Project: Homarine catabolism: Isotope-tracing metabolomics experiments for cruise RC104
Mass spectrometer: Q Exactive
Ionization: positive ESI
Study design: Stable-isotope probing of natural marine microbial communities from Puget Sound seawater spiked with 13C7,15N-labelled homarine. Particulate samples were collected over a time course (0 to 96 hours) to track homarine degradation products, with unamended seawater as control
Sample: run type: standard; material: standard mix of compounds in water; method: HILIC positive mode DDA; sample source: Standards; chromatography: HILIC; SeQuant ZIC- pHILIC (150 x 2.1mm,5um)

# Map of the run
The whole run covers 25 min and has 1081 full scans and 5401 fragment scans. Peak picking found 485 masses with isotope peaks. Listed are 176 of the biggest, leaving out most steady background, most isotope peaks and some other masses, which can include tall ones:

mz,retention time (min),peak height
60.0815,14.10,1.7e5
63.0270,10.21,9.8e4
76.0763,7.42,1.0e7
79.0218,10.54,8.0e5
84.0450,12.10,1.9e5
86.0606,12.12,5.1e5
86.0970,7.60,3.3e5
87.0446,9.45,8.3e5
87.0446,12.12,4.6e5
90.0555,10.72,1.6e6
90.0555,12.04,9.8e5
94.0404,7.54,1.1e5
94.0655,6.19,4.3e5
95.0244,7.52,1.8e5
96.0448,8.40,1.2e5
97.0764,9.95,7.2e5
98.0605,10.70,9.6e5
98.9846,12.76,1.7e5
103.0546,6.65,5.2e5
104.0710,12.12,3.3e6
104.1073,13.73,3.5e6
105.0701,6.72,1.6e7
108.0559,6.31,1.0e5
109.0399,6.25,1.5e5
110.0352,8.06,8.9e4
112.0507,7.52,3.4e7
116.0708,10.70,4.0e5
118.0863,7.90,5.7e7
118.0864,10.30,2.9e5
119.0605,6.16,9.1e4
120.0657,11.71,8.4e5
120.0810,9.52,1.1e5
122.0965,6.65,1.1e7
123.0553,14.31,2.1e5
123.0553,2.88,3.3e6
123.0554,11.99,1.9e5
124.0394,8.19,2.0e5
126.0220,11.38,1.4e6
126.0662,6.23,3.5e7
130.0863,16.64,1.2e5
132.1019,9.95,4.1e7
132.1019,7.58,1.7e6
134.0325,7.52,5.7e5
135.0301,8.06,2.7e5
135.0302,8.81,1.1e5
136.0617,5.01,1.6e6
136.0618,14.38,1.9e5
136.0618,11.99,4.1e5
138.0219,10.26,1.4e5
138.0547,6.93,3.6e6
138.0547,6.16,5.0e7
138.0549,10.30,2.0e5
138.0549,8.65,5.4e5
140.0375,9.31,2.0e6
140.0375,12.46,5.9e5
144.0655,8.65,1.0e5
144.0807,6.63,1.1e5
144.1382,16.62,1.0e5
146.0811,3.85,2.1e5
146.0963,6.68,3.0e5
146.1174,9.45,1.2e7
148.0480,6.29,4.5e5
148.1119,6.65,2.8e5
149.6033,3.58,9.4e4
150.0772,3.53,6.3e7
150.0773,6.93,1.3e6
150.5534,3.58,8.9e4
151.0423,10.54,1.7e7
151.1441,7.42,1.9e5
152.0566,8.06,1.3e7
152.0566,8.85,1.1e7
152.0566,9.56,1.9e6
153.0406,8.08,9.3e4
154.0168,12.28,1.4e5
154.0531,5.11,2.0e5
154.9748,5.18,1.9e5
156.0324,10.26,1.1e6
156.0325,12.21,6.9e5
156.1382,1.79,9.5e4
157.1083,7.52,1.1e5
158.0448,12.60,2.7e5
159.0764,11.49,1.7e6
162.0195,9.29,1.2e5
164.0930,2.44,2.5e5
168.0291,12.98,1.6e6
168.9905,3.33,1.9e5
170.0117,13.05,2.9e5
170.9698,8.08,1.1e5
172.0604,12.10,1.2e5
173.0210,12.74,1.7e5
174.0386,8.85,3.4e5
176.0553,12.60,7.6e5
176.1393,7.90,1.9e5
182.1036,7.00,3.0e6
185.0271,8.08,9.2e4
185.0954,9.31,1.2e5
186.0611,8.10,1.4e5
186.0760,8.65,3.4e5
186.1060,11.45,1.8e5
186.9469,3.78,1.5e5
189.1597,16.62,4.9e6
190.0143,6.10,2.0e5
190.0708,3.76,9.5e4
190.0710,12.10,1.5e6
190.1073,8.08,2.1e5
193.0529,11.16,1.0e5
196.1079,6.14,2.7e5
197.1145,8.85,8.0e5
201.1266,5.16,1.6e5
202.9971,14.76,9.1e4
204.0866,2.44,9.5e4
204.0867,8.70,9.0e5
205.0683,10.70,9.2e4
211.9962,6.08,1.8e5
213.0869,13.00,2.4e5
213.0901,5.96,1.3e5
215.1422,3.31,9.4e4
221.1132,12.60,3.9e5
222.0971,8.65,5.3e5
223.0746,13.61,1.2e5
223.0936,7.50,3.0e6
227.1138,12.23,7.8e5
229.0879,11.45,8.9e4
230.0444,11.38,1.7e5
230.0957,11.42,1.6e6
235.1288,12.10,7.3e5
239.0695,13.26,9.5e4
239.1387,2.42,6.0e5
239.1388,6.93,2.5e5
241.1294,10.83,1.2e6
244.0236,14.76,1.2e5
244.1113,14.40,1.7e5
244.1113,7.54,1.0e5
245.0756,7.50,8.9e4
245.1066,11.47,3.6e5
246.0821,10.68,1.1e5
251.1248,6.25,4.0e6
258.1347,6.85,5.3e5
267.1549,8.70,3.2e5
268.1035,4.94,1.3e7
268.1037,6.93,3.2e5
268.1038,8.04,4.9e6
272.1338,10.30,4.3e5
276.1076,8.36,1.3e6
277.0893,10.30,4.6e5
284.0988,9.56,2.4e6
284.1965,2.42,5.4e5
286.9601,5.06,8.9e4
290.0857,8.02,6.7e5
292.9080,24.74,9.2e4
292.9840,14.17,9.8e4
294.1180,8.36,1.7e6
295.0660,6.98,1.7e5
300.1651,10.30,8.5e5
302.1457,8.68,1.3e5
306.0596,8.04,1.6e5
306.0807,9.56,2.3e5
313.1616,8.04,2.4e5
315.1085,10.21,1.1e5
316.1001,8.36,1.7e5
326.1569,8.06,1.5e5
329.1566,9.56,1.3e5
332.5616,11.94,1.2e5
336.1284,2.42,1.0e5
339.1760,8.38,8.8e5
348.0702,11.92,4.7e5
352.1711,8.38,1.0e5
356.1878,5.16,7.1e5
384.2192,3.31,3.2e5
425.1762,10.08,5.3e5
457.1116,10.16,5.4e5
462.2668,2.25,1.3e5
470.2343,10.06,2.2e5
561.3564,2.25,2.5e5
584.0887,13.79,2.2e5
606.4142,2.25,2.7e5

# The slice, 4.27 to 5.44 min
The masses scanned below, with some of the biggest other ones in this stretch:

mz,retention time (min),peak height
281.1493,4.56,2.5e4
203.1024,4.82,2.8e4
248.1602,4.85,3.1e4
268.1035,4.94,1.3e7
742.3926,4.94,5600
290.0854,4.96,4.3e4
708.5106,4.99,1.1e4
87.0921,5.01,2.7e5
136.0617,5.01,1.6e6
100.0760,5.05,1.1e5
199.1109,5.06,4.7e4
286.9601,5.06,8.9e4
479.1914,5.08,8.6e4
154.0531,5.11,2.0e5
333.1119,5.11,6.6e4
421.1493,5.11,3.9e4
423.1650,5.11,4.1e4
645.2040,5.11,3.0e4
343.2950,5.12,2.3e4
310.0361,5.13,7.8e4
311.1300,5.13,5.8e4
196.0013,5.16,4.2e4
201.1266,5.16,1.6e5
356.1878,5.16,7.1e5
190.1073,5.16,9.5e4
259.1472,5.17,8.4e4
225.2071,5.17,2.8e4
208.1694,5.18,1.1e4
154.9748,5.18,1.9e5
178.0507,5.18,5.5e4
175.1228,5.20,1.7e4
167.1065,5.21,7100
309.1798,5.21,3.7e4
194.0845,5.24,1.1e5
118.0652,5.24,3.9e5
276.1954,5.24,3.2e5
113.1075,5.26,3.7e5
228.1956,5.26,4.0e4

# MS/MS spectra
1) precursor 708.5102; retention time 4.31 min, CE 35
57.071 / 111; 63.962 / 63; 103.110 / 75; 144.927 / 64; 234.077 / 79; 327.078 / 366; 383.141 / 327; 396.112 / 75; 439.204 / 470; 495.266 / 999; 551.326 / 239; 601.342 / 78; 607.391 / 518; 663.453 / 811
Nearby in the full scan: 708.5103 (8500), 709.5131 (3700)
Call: Precursor loses C2H7N to 663.453. Formula candidates: C46H66N3O3+ 0.13.

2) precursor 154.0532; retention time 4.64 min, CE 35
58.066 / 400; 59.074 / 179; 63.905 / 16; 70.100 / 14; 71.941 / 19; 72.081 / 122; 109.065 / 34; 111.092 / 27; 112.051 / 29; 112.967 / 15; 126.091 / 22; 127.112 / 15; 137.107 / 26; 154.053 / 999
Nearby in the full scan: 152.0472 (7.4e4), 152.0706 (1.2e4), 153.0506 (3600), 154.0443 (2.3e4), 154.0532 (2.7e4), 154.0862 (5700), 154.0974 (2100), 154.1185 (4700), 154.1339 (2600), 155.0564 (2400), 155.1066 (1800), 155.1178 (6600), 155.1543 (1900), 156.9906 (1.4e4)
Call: Not annotated. The spectrum may be mixed.

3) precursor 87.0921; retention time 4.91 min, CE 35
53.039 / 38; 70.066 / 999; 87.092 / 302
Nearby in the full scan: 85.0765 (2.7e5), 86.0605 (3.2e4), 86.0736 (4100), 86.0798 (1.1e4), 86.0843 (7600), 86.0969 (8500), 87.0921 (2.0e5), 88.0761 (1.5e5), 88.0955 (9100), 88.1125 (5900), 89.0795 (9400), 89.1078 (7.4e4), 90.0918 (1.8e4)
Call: Likely formula C4H10N2 ([M+H]+, ion C4H11N2+). (p = 0.87).
Fragment ions:
m/z 87.092 C4H11N2+ precursor
m/z 70.066 C4H8N+ (NH3 lost)

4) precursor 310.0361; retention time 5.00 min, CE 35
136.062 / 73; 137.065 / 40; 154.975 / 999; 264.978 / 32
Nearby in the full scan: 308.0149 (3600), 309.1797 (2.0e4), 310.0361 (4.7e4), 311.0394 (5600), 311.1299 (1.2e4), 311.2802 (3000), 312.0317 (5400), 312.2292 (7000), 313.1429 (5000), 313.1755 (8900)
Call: Reads as inorganic or metal-containing ion. (p = 0.80)

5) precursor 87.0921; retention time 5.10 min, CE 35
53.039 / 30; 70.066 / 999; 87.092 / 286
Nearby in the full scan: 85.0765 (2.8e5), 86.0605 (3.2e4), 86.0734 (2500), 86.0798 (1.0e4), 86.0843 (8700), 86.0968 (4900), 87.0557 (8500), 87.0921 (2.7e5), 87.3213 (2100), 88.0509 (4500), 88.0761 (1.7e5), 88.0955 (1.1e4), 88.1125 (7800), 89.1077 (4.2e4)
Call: Likely formula C4H10N2 ([M+H]+, ion C4H11N2+). (p = 0.85).
Chance of each structure for C4H10N2 [M+H]+:
2-methylprop-1-ene-1,1-diamine, CC(C)=C(N)N, p=0.11
1-imino-2-methylpropan-2-amine, CC(C)(N)C=N, p=0.04
but-3-ene-1,1-diamine, C=CCC(N)N, p=0.04
2-(methylideneamino)propan-2-amine, C=NC(C)(C)N, p=0.04
pyrrolidin-3-amine, NC1CCNC1, p=0.03
other, p=0.74
Fragment ions:
m/z 87.092 C4H11N2+ precursor
m/z 70.066 C4H8N+ (NH3 lost)

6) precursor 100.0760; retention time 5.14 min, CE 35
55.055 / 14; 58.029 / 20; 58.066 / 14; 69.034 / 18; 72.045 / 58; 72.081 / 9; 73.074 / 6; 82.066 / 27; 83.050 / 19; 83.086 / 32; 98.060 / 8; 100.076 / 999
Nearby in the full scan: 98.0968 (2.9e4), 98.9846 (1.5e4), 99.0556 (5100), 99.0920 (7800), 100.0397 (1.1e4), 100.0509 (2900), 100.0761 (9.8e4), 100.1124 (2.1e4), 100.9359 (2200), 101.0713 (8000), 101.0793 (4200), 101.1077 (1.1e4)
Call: Likely formula C5H9NO ([M+H]+, ion C5H10NO+). (p = 0.87).
Chance of each structure for C5H9NO [M+H]+:
Butyl isocyanate, CCCCN=C=O, p=0.16
4-ethylazetidin-2-one, CCC1CC(=O)N1, p=0.07
other, p=0.77
Fragment ions:
m/z 100.076 C5H10NO+ precursor
m/z 83.050 C5H7O+ (NH3 lost)
m/z 82.066 C5H8N+ (H2O lost)
m/z 72.081 C4H10N+ (CO lost)
m/z 72.045 C3H6NO+ (C2H4 lost)
m/z 69.034 C4H5O+ (CH5N lost)
m/z 58.066 C3H8N+ (C2H2O lost)
m/z 58.029 C2H4NO+ (C3H6 lost)
m/z 55.055 C4H7+ (CH3NO lost)

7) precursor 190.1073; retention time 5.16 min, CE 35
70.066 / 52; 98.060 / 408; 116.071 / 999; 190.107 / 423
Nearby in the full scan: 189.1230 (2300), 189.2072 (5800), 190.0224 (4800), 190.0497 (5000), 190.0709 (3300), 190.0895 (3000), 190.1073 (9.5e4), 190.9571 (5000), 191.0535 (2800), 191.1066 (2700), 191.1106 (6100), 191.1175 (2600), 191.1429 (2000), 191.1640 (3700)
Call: Composition C8H16NO4+; not identified further. (p = 1.00). Class: Carboxylic acids and derivatives.
Fragment ions:
m/z 190.107 C8H16NO4+ precursor
m/z 116.071 C5H10NO2+ (C3H6O2 lost)
m/z 98.060 C5H8NO+ (C3H8O3 lost)
m/z 70.066 C4H8N+

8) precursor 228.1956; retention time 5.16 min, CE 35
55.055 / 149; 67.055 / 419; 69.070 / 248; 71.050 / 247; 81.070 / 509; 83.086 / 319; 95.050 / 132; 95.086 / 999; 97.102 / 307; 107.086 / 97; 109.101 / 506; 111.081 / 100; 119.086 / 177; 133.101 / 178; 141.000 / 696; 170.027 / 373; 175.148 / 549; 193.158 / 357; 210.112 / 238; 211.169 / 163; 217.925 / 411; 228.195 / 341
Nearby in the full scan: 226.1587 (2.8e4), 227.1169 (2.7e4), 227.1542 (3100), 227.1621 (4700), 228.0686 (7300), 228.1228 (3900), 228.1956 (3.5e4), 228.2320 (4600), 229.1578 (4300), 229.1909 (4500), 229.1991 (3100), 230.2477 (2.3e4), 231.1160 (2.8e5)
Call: Composition C13H26NO2+; not identified further. (p = 1.00).
Fragment ions:
m/z 228.195 C13H26NO2+ precursor
m/z 211.169 C13H23O2+ (NH3 lost)
m/z 193.158 C13H21O+ (H2O + NH3 lost)
m/z 175.148 C13H19+ (2 H2O + NH3 lost)
m/z 133.101 C10H13+
m/z 119.086 C9H11+
m/z 111.081 C7H11O+
m/z 109.101 C8H13+
m/z 107.086 C8H11+
m/z 97.102 C7H13+
m/z 95.086 C7H11+
m/z 95.050 C6H7O+
m/z 83.086 C6H11+
m/z 81.070 C6H9+
m/z 71.050 C4H7O+
m/z 69.070 C5H9+
m/z 67.055 C5H7+
m/z 55.055 C4H7+

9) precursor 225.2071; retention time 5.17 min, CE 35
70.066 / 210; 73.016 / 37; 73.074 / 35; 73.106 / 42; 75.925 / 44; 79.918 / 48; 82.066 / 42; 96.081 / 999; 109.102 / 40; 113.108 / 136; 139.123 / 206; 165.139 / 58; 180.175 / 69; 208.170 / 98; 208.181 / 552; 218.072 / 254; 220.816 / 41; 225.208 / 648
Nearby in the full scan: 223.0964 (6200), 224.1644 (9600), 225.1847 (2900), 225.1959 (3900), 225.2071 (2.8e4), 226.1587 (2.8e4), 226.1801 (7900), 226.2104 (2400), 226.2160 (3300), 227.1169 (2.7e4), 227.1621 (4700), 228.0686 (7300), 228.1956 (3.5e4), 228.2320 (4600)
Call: Likely formula C12H24N4 ([M+H]+, ion C12H25N4+). (p = 0.91).
Chance of each structure for C12H24N4 [M+H]+:
CC1CC2NC(C)NC3NC(C)CC(N1)C23, p=0.14
5,12-dimethyl-1,4,8,11-tetrazacyclotetradeca-4,11-diene, CC1=NCCNCCC(C)=NCCNCC1, p=0.10
CC1CC2NC(C)CC3NC(C)CC(N1)N32, p=0.04
other, p=0.72
Fragment ions:
m/z 225.208 C12H25N4+ precursor
m/z 208.181 C12H22N3+ (NH3 lost)
m/z 165.139 C10H17N2+ (C2H8N2 lost)
m/z 139.123 C8H15N2+ (C4H10N2 lost)
m/z 113.108 C6H13N2+
m/z 96.081 C6H10N+
m/z 82.066 C5H8N+
m/z 70.066 C4H8N+

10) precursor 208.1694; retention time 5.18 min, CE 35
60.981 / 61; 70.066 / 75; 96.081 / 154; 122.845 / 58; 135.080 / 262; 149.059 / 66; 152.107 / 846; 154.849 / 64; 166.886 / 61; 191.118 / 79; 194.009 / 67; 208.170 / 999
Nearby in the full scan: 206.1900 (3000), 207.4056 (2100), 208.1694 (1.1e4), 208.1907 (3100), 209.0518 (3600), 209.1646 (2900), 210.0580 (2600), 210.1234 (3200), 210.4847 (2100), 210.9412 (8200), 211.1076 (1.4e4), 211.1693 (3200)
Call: Composition C13H22NO+; not identified further. (p = 0.98).
Chance of each structure for C13H21NO [M+H]+:
4-[2-(tert-butylamino)ethyl]-2-methylphenol, Cc1cc(CCNC(C)(C)C)ccc1O, p=0.10
4-[3-(tert-butylamino)propyl]phenol, CC(C)(C)NCCCc1ccc(O)cc1, p=0.06
other, p=0.84
Fragment ions:
m/z 208.170 C13H22NO+ precursor
m/z 152.107 C9H14NO+ (C4H8 lost)
m/z 135.080 C9H11O+ (C4H11N lost)
m/z 96.081 C6H10N+
m/z 70.066 C4H8N+

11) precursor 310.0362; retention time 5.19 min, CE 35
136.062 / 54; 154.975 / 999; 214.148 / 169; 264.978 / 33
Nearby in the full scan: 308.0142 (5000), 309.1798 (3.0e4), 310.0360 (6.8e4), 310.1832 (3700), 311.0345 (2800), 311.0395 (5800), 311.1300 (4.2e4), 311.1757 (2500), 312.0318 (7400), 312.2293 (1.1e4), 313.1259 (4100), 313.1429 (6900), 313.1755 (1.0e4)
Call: Reads as inorganic or metal-containing ion. (p = 0.80)

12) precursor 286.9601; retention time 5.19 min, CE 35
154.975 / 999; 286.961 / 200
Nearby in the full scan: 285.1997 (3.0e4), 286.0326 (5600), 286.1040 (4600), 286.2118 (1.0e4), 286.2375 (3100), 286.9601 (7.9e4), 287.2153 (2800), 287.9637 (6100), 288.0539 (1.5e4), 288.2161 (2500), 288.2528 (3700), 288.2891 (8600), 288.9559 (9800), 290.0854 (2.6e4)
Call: Reads as inorganic or metal-containing ion. (p = 0.65)

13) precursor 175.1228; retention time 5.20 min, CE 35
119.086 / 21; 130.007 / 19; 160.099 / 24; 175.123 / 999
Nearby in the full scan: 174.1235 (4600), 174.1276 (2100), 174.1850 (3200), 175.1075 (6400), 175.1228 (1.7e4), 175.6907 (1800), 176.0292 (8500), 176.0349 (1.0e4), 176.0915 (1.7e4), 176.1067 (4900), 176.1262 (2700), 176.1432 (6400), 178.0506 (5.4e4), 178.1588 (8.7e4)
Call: Composition C11H15N2+; not identified further. (p = 0.95).
Chance of each structure:
methyl-(2,3,4-trimethylphenyl)cyanamide, Cc1ccc(N(C)C#N)c(C)c1C as [M+H]+, p=0.14
4,6-diethyl-1H-pyrrolo[3,2-c]pyridine, CCc1cc2[nH]ccc2c(CC)n1 as [M+H]+, p=0.06
1,2,3,6-tetramethylpyrrolo[1,2-a]pyrazin-2-ium, Cc1ccc2c(C)[n+](C)c(C)cn12 as [M]+, p=0.04
other, p=0.76
Fragment ions:
m/z 175.123 C11H15N2+ precursor
m/z 160.099 C10H12N2+•
m/z 119.086 C9H11+ (C2H4N2 lost)

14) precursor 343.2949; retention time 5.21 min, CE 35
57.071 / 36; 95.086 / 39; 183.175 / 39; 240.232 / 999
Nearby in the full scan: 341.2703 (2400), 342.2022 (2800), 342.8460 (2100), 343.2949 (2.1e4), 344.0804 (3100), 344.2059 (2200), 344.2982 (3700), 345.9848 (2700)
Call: Level 2: Lauramidopropyl betaine | C19H39N2O3 | [M]+ | CCCCCCCCCCCC(=O)NCCC[N+](C)(C)CC(=O)O Chain isomers are possible. (Carboxylic acids and derivatives).
Fragment ions:
m/z 240.232 C15H30NO+
m/z 95.086 C7H11+
m/z 57.071 C4H9+

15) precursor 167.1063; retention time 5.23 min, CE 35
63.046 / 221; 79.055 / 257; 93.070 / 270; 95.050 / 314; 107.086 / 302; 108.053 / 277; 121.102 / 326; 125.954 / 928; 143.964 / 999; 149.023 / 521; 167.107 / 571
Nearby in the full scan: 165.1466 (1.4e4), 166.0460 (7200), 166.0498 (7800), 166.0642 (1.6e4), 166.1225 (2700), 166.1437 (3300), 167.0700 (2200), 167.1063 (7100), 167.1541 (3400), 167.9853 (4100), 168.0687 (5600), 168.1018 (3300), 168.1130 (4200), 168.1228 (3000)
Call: Precursor loses CH2O2 to 121.102, C2H4O2 to 107.086. By mass alone: 121.102 C9H13+, 107.086 C8H11+, 95.050 C6H7O+, 93.070 C7H9+.

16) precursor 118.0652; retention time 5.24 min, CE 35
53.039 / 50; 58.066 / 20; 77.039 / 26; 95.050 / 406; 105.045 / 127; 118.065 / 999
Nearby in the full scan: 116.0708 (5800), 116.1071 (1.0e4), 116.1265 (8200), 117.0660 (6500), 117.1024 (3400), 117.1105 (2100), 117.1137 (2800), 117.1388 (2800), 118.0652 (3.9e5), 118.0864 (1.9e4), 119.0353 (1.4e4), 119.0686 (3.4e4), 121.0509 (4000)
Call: Best ion formula, uncertain: C8H8N+.

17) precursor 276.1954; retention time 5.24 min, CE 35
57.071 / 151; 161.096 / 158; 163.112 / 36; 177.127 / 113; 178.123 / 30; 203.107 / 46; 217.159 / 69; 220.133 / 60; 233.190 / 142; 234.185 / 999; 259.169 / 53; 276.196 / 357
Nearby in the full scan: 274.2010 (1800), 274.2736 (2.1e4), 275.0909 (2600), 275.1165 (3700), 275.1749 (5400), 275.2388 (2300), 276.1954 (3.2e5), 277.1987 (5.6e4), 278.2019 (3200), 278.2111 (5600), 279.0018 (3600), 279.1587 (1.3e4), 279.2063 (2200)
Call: Composition C17H26NO2+; not identified further. (p = 0.93).
Chance of each structure for C17H25NO2 [M+H]+:
CC(C)(C)c1cc(C2CC(=O)N2)cc(C(C)(C)C)c1O (in silico), p=0.10
3-(3,5-ditert-butyl-2-hydroxyphenyl)prop-2-enamide, CC(C)(C)c1cc(C=CC(N)=O)c(O)c(C(C)(C)C)c1, p=0.03
other, p=0.87
Fragment ions:
m/z 276.196 C17H26NO2+ precursor
m/z 259.169 C17H23O2+ (NH3 lost)
m/z 234.185 C15H24NO+ (C2H2O lost)
m/z 233.190 C16H25O+ (HNCO lost)
m/z 220.133 C13H18NO2+ (C4H8 lost)
m/z 217.159 C15H21O+ (C2H5NO lost)
m/z 203.107 C13H15O2+ (C4H11N lost)
m/z 177.127 C12H17O+ (C5H9NO lost)
m/z 161.096 C11H13O+
m/z 57.071 C4H9+

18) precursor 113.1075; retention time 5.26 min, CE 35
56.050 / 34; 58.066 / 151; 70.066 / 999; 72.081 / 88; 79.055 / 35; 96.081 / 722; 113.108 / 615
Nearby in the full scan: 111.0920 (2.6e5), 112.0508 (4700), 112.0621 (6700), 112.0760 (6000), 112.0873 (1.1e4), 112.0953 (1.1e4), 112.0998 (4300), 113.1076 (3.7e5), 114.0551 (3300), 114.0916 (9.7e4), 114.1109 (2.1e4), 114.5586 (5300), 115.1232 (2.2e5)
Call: Likely formula C6H12N2 ([M+H]+, ion C6H13N2+). (p = 0.96).
Fragment ions:
m/z 113.108 C6H13N2+ precursor
m/z 96.081 C6H10N+ (NH3 lost)
m/z 72.081 C4H10N+ (C2H3N lost)
m/z 70.066 C4H8N+ (C2H5N lost)
m/z 58.066 C3H8N+ (C3H5N lost)

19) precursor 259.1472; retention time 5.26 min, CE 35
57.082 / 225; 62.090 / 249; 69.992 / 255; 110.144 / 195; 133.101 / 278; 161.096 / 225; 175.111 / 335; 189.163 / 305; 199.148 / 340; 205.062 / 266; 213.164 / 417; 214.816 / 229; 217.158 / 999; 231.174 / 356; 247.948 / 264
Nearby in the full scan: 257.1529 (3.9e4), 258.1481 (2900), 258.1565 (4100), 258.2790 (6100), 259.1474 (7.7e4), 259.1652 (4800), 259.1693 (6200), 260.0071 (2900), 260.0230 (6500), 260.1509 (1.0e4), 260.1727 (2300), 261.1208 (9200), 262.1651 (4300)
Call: By mass alone: 133.101 C10H13+.

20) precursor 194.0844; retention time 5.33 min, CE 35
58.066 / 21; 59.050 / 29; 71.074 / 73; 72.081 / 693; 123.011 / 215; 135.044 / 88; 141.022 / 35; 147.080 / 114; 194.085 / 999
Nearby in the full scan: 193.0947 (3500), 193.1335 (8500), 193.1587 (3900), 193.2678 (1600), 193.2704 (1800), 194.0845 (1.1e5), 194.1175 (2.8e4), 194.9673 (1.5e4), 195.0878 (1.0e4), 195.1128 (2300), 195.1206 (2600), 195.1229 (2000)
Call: Best ion formula, uncertain: C7H16NO3S+. (p = 0.77).
Fragment ions:
m/z 194.085 C7H16NO3S+ precursor
m/z 123.011 C3H7O3S+ (C4H9N lost)
m/z 72.081 C4H10N+
m/z 59.050 C3H7O+

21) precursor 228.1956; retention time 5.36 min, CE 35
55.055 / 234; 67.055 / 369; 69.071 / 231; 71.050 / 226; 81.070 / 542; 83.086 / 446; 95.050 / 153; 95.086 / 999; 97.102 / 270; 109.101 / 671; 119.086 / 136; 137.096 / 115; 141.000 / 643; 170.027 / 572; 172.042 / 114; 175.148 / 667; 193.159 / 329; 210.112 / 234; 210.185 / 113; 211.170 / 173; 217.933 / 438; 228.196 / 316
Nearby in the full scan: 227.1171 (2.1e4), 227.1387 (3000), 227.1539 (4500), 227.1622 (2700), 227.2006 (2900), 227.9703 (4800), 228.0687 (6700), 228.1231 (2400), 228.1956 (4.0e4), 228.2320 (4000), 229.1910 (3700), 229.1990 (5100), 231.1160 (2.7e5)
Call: Composition C13H26NO2+; not identified further. (p = 1.00).
Fragment ions:
m/z 228.196 C13H26NO2+ precursor
m/z 211.170 C13H23O2+ (NH3 lost)
m/z 210.185 C13H24NO+ (H2O lost)
m/z 193.159 C13H21O+ (H2O + NH3 lost)
m/z 175.148 C13H19+ (2 H2O + NH3 lost)
m/z 119.086 C9H11+
m/z 109.101 C8H13+
m/z 97.102 C7H13+
m/z 95.086 C7H11+
m/z 95.050 C6H7O+
m/z 83.086 C6H11+
m/z 81.070 C6H9+
m/z 71.050 C4H7O+
m/z 69.071 C5H9+
m/z 67.055 C5H7+
m/z 55.055 C4H7+

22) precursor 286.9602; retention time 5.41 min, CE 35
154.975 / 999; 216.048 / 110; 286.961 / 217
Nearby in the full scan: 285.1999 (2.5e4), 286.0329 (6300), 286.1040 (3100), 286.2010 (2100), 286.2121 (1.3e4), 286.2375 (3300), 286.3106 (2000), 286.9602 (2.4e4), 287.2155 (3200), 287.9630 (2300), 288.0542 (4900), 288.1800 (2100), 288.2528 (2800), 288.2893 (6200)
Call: Reads as inorganic or metal-containing ion. (p = 0.65)

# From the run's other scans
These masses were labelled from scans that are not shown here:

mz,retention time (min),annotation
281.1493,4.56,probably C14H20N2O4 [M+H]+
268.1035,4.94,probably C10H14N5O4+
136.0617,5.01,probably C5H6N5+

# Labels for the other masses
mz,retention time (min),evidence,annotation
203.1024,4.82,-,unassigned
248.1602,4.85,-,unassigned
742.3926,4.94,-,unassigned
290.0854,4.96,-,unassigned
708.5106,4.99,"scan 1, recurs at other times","unassigned (perhaps background, or a peak's tail)"
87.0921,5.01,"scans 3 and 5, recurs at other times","probably C4H10N2 [M+H]+ (perhaps background, or a peak's tail)"
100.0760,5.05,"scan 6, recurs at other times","probably C5H9NO [M+H]+ (perhaps background, or a peak's tail)"
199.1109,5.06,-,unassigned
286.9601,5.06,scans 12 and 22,probably an inorganic or metal-containing ion
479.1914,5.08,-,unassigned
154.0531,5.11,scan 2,unassigned
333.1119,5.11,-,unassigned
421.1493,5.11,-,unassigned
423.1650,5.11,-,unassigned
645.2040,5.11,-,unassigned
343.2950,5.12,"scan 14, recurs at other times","putatively Lauramidopropyl betaine or an isomer, C19H39N2O3 [M]+, usually a lab contaminant (perhaps background, or a peak's tail)"
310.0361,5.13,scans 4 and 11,probably an inorganic or metal-containing ion
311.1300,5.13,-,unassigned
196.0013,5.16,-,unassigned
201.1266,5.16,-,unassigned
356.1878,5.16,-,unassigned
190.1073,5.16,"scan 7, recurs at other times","C8H16NO4+ (perhaps background, or a peak's tail)"
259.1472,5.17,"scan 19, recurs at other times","unassigned (perhaps background, or a peak's tail)"
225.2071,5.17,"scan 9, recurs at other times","probably C12H24N4 [M+H]+ (perhaps background, or a peak's tail)"
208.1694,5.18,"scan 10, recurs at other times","C13H22NO+ (perhaps background, or a peak's tail)"
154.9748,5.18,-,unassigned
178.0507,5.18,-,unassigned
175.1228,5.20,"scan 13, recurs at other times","C11H15N2+ (perhaps background, or a peak's tail)"
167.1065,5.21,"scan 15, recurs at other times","unassigned (perhaps background, or a peak's tail)"
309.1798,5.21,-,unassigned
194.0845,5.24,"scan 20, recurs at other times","tentatively C7H16NO3S+ (perhaps background, or a peak's tail)"
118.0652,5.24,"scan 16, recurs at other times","tentatively C8H8N+ (perhaps background, or a peak's tail)"
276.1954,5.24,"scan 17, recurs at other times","C17H26NO2+ (perhaps background, or a peak's tail)"
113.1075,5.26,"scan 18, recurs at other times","probably C6H12N2 [M+H]+ (perhaps background, or a peak's tail)"
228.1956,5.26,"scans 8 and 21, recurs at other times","C13H26NO2+ (perhaps background, or a peak's tail)"